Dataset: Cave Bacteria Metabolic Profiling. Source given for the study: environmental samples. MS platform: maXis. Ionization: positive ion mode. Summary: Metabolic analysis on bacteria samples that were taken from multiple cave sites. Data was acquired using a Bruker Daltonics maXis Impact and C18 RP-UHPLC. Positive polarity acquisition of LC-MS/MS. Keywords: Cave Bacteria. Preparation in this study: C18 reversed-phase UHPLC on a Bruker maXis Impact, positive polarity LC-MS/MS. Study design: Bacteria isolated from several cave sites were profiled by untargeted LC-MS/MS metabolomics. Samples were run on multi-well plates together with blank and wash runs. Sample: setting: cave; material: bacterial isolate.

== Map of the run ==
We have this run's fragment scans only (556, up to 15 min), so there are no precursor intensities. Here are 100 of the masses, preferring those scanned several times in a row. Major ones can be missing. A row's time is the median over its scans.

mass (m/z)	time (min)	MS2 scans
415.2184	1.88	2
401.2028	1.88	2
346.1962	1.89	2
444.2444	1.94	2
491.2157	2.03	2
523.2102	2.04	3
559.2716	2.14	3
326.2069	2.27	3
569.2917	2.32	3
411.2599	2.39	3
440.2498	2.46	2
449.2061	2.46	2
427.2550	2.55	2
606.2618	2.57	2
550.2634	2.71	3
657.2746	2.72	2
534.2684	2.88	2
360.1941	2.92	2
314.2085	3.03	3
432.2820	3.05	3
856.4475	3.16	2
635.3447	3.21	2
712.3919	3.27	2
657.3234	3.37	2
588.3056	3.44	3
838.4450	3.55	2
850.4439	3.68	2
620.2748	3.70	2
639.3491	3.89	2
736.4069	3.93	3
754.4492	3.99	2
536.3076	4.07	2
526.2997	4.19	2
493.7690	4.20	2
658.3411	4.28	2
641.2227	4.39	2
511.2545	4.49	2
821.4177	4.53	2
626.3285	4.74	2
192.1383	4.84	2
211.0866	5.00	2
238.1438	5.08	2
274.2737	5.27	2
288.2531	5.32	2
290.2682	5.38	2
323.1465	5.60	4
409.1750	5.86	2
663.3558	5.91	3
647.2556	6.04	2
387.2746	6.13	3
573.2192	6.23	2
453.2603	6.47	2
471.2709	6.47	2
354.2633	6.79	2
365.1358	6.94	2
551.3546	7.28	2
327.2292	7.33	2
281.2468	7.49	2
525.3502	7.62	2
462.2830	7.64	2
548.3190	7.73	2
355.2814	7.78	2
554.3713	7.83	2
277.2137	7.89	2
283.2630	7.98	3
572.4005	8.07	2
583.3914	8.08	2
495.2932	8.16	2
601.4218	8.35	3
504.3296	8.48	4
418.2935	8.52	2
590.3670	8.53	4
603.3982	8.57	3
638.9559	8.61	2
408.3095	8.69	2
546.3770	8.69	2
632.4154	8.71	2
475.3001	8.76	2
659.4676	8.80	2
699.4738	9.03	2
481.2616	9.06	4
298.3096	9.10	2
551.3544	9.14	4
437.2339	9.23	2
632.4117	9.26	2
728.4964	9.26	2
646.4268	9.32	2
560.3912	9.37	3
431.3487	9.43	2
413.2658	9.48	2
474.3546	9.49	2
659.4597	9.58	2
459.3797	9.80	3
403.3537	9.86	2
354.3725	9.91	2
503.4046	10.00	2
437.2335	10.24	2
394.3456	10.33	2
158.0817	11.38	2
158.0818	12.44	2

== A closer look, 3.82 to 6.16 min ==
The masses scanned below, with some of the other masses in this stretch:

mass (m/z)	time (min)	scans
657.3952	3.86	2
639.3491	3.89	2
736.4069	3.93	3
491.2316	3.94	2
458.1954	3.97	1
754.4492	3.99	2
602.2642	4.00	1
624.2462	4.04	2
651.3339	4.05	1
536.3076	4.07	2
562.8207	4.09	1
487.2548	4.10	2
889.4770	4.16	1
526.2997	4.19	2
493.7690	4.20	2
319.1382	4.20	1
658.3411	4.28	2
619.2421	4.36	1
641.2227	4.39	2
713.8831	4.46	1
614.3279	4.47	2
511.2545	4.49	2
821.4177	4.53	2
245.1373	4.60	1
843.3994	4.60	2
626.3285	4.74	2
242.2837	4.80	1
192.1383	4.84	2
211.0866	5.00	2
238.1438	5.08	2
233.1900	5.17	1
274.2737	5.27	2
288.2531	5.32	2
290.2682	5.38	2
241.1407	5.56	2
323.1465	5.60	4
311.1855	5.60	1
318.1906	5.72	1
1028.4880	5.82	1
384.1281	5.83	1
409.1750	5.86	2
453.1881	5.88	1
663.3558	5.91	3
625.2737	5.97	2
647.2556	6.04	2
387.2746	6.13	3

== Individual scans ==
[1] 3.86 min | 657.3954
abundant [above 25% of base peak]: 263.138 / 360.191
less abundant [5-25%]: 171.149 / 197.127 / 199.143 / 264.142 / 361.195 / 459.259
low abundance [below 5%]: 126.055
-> [M+H]+ of C34H52N6O7; probably CC(C)C(N)C(=O)NC(C(=O)NC(C(=O)N1CCCC1C(=O)N1CCCC1C(=O)NC(Cc1ccccc1)C(=O)O)C(C)C)C(C)C or a near isomer. Likely class: Polypeptides.
Peak assignments:
263.138: C14H19N2O3+
199.143: C10H19N2O2+
171.149: C9H19N2O+
126.055: C6H8NO2+

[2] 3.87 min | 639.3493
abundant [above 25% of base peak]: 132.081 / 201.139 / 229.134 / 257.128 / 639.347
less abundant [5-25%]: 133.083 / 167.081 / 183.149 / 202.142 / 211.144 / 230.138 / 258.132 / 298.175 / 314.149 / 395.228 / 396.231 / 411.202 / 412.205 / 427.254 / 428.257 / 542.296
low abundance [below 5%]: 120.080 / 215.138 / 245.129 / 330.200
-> Ion C33H47N6O7+, likely [M+H]+ of C33H46N6O7; structure open.
Peak assignments:
639.347: precursor
542.296: C28H40N5O6+ (C5H7NO lost)
257.128: C15H17N2O2+
245.129: C14H17N2O2+
229.134: C14H17N2O+
211.144: C11H19N2O2+
201.139: C13H17N2+
183.149: C10H19N2O+
167.081: C8H11N2O2+
132.081: C9H10N+
120.080: C8H10N+

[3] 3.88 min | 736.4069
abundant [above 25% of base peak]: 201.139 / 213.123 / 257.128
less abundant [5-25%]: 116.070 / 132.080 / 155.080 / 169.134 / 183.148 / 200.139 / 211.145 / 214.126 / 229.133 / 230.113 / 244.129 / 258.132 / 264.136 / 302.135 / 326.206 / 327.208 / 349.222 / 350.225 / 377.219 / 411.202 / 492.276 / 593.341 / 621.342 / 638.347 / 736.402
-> Ion C38H54N7O8+, likely [M+H]+ of C38H53N7O8; structure open. This scan alone may not settle the call.
Peak assignments:
736.402: precursor
229.133: C14H17N2O+
213.123: C10H17N2O3+
211.145: C11H19N2O2+
201.139: C13H17N2+
200.139: C9H18N3O2+
169.134: C9H17N2O+
132.080: C9H10N+
116.070: C5H10NO2+

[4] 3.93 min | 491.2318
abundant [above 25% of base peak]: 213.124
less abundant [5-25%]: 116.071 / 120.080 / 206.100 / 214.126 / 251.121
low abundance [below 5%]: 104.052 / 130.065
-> Ion formula probably C24H35N4O5S+. This spectrum alone may not be enough to confirm it.
Peak assignments:
213.124: C10H17N2O3+
130.065: C9H8N+
120.080: C8H10N+
116.071: C5H10NO2+
104.052: C4H10NS+

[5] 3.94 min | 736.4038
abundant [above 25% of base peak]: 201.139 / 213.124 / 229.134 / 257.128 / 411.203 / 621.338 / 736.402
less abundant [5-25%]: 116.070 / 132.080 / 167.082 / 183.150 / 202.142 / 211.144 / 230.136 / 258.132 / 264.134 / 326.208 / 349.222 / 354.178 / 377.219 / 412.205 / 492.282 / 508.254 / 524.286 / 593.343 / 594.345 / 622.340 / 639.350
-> Ion C38H54N7O8+, likely [M+H]+ of C38H53N7O8; structure open.
Peak assignments:
736.402: precursor
639.350: C33H47N6O7+ (C5H7NO lost)
264.134: C13H18N3O3+
257.128: C15H17N2O2+
229.134: C14H17N2O+
213.124: C10H17N2O3+
211.144: C11H19N2O2+
201.139: C13H17N2+
183.150: C10H19N2O+
167.082: C8H11N2O2+
132.080: C9H10N+
116.070: C5H10NO2+

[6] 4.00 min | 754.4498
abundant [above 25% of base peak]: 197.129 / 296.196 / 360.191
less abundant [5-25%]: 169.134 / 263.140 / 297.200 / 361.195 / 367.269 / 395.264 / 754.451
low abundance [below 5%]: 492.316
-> Ion C39H60N7O8+, likely [M+H]+ of C39H59N7O8; structure open. Likely class: Polypeptides.
Peak assignments:
754.451: precursor
263.140: C14H19N2O3+
197.129: C10H17N2O2+
169.134: C9H17N2O+
Ranked candidates for C39H59N7O8 [M+H]+:
CC(C)C(N)C(=O)N1CCCC1C(=O)NC(C(=O)NC(C(=O)N1CCCC1C(=O)N1CCCC1C(=O)NC(Cc1ccccc1)C(=O)O)C(C)C)C(C)C (in silico) (0.12)
something else (0.88)

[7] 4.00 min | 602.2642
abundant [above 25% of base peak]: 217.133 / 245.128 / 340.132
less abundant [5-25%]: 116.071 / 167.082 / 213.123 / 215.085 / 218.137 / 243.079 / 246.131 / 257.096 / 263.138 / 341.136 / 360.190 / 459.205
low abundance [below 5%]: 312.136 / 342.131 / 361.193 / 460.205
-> Ion C29H40N5O7S+, likely [M+H]+ of C29H39N5O7S; structure open.
Peak assignments:
245.128: C14H17N2O2+
217.133: C13H17N2O+
213.123: C10H17N2O3+
167.082: C8H11N2O2+
116.071: C5H10NO2+
Ranked candidates for C29H39N5O7S [M+H]+:
CSCCC(NC(=O)C1CCC(=O)N1)C(=O)N1CCCC1C(=O)NC(Cc1ccccc1)C(=O)N1CCCC1C(=O)O (in silico) (0.22)
something else (0.78)

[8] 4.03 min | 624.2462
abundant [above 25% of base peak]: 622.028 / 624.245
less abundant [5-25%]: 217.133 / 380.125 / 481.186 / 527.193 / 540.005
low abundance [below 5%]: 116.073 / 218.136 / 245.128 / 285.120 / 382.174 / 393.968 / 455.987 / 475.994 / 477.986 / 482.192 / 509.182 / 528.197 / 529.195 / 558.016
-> Appears at about the same time as scan 7, and the two masses fit one molecule, C29H39N5O7S, as [M+H]+ there and [M+Na]+ here. So this ion is probably C29H39N5NaO7S+.

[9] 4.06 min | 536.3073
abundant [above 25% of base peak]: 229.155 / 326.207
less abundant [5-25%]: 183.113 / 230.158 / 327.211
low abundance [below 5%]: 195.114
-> Ion C26H42N5O7+, likely [M+H]+ of C26H41N5O7; structure open. Likely class: Polypeptides.
Peak assignments:
229.155: C11H21N2O3+
195.114: C10H15N2O2+
183.113: C9H15N2O2+
Ranked candidates for C26H41N5O7 [M+H]+:
CCC(C)C(NC(=O)C1CCCN1C(=O)C1CCCN1C(=O)C(NC(=O)C1CCC(=O)N1)C(C)C)C(=O)O (in silico) (0.10)
CC(C)CC(NC(=O)C1CCCN1C(=O)C1CCCN1C(=O)C(NC(=O)C1CCC(=O)N1)C(C)C)C(=O)O (in silico) (0.06)
something else (0.84)

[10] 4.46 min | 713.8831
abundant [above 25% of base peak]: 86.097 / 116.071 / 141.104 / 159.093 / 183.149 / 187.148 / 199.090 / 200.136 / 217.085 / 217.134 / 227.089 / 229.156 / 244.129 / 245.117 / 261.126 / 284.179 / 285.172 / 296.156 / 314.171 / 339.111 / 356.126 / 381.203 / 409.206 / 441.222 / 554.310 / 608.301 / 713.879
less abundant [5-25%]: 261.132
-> By mass alone: 116.071 C5H10NO2+, 86.097 C5H12N+.

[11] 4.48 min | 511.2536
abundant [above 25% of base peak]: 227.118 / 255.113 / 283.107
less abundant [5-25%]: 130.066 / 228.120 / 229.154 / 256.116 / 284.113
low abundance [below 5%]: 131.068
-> Ion C27H35N4O6+, likely [M+H]+ of C27H34N4O6; structure open.
Peak assignments:
255.113: C15H15N2O2+
229.154: C11H21N2O3+
227.118: C14H15N2O+
130.066: C9H8N+

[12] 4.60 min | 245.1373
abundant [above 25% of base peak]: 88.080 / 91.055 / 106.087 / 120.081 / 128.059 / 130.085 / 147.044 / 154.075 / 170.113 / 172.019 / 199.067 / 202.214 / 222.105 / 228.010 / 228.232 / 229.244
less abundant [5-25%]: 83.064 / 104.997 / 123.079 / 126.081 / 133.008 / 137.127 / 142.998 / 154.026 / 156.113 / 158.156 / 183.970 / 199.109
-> Losses from the precursor: C3H9NO2 to 154.075. By mass alone: 106.087 C4H12NO2+.

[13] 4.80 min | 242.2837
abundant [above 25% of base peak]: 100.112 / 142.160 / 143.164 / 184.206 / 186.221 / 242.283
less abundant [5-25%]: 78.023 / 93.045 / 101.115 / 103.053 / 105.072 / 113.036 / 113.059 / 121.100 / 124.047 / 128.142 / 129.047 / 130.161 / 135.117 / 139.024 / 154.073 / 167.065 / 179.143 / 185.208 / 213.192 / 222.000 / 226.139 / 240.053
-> Composition C16H36N+; not identified further. Likely class: Organonitrogen compounds.
Peak assignments:
242.283: precursor
186.221: C12H28N+ (C4H8 lost)
184.206: C12H26N+ (C4H10 lost)
142.160: C9H20N+
130.161: C8H20N+
128.142: C8H18N+
100.112: C6H14N+

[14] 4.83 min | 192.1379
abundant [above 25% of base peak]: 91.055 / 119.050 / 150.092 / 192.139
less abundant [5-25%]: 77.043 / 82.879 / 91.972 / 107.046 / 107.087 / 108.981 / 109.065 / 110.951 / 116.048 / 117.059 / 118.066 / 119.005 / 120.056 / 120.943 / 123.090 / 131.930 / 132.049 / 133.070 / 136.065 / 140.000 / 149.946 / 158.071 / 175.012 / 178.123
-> Ion C12H18NO+, likely [M+H]+ of C12H17NO; structure open.
Peak assignments:
192.139: precursor
178.123: C11H16NO+ (CH2 lost)
150.092: C9H12NO+ (C3H6 lost)
119.050: C8H7O+ (C4H11N lost)
118.066: C8H8N+ (C4H10O lost)
109.065: C7H9O+ (C5H9N lost)
107.087: C8H11+ (C4H7NO lost)
91.055: C7H7+
Ranked candidates for C12H17NO [M+H]+:
DEET, CCN(CC)C(=O)c1cccc(C)c1 (0.25)
something else (0.75)

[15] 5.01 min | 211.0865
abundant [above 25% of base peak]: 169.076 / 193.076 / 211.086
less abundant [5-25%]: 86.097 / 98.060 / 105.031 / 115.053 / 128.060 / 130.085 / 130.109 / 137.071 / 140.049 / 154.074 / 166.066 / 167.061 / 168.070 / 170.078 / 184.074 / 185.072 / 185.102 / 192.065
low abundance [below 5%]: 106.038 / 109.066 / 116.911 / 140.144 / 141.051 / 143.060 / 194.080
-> Level 3: C13H10N2O | [M+H]+ | 1-acetyl beta carboline or isomer | CC(=O)c1nccc2c1[nH]c1ccccc12.
Peak assignments:
211.086: precursor
193.076: C13H9N2+ (H2O lost)
185.072: C11H9N2O+ (C2H2 lost)
169.076: C11H9N2+ (C2H2O lost)
167.061: C11H7N2+ (C2H4O lost)
166.066: C12H8N+ (CH3NO lost)

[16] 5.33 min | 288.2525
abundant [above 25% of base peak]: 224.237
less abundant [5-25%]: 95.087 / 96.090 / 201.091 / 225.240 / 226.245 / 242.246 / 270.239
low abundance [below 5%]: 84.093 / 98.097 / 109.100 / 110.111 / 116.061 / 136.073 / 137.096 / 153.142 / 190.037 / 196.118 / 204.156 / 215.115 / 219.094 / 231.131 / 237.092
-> Composition C16H34NO3+; not identified further.
Peak assignments:
242.246: C15H32NO+ (CH2O2 lost)
224.237: C15H30N+ (CH2O2 + H2O lost)
137.096: C9H13O+
109.100: C8H13+
98.097: C6H12N+
95.087: C7H11+

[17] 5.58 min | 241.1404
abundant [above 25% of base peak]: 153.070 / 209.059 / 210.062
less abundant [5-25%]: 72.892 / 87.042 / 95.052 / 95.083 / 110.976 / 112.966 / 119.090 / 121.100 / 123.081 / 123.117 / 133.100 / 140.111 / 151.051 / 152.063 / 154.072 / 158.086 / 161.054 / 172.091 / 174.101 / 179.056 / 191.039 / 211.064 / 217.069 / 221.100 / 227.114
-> Losses from the precursor: C6H10O4 to 95.083.

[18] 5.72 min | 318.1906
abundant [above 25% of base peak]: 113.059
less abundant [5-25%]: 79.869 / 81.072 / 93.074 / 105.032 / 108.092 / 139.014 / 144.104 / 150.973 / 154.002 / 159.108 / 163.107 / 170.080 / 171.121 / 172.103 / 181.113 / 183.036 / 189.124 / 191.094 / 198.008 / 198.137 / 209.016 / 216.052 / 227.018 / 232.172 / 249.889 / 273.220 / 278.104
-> By mass alone: 144.104 C7H14NO2+.

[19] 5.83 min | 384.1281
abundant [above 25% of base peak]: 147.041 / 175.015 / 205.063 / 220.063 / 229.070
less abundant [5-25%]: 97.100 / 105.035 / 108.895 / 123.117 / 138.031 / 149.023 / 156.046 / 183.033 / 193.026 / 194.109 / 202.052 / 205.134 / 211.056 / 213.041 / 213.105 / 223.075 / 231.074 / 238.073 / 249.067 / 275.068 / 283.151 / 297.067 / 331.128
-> Losses from the precursor: C6H10O4 to 238.073. By mass alone: 97.100 C7H13+.

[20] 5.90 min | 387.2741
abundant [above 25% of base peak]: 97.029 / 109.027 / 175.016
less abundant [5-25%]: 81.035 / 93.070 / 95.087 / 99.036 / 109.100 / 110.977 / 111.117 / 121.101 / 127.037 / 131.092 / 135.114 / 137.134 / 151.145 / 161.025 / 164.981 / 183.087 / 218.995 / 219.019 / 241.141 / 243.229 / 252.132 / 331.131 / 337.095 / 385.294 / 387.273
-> Ion formula probably C21H39O6+.
Peak assignments:
387.273: precursor
241.141: C13H21O4+
183.087: C6H15O6+
137.134: C10H17+
121.101: C9H13+
111.117: C8H15+
109.100: C8H13+
109.027: C6H5O2+
97.029: C5H5O2+
95.087: C7H11+
93.070: C7H9+
81.035: C5H5O+

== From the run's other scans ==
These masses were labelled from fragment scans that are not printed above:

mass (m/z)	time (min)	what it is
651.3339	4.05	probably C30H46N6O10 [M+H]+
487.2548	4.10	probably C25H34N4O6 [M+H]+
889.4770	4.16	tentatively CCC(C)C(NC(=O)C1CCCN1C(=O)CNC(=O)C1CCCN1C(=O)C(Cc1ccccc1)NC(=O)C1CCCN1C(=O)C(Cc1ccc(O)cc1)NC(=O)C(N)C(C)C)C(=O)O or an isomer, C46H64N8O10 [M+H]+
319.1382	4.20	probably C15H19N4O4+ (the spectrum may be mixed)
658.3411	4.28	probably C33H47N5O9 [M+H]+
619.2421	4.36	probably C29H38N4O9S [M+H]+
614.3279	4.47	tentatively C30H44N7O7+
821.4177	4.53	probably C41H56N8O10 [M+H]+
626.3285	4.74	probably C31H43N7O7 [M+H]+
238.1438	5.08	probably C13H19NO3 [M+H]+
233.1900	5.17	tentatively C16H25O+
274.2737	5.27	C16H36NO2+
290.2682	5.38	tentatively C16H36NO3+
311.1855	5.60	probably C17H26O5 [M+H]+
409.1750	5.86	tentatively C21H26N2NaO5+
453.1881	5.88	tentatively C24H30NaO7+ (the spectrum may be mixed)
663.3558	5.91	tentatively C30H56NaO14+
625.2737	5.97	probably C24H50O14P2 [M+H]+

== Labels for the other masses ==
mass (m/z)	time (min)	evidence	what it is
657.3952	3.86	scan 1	likely CC(C)C(N)C(=O)NC(C(=O)NC(C(=O)N1CCCC1C(=O)N1CCCC1C(=O)NC(Cc1ccccc1)C(=O)O)C(C)C)C(C)C or an isomer, C34H52N6O7 [M+H]+
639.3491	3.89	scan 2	probably C33H46N6O7 [M+H]+
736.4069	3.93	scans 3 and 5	probably C38H53N7O8 [M+H]+
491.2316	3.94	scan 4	tentatively C24H35N4O5S+
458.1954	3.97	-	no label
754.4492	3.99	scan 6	probably C39H59N7O8 [M+H]+
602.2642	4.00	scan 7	probably C29H39N5O7S [M+H]+
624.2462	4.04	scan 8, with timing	probably [M+Na]+ of the molecule that gives 602.2642 (C29H39N5O7S)
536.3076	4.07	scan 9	probably C26H41N5O7 [M+H]+
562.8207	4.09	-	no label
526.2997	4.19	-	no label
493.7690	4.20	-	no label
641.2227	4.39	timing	probably [M+Na]+ of the molecule that gives 619.2421 (C29H38N4O9S)
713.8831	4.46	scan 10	no label
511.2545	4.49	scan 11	probably C27H34N4O6 [M+H]+
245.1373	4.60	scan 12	no label
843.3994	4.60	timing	probably [M+Na]+ of the molecule that gives 821.4177 (C41H56N8O10)
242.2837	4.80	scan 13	C16H36N+
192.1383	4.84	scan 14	probably C12H17NO [M+H]+
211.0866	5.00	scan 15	tentatively 1-acetyl beta carboline or an isomer, C13H10N2O [M+H]+
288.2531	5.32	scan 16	C16H34NO3+
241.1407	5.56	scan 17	no label
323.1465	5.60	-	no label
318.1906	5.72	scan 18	no label
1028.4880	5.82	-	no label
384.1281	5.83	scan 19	no label
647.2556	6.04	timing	probably [M+Na]+ of the molecule that gives 625.2737 (C24H50O14P2)
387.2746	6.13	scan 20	tentatively C21H39O6+

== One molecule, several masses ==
- At 4.00 min, 2 masses probably come from one molecule, C29H39N5O7S: 602.2642 [M+H]+ and 624.2462 [M+Na]+.
- At 4.36 min, 2 masses probably come from one molecule, C29H38N4O9S: 619.2421 [M+H]+ and 641.2227 [M+Na]+.
- At 4.53 min, 2 masses probably come from one molecule, C41H56N8O10: 821.4177 [M+H]+ and 843.3994 [M+Na]+.
- At 5.97 min, 2 masses probably come from one molecule, C24H50O14P2: 625.2737 [M+H]+ and 647.2556 [M+Na]+.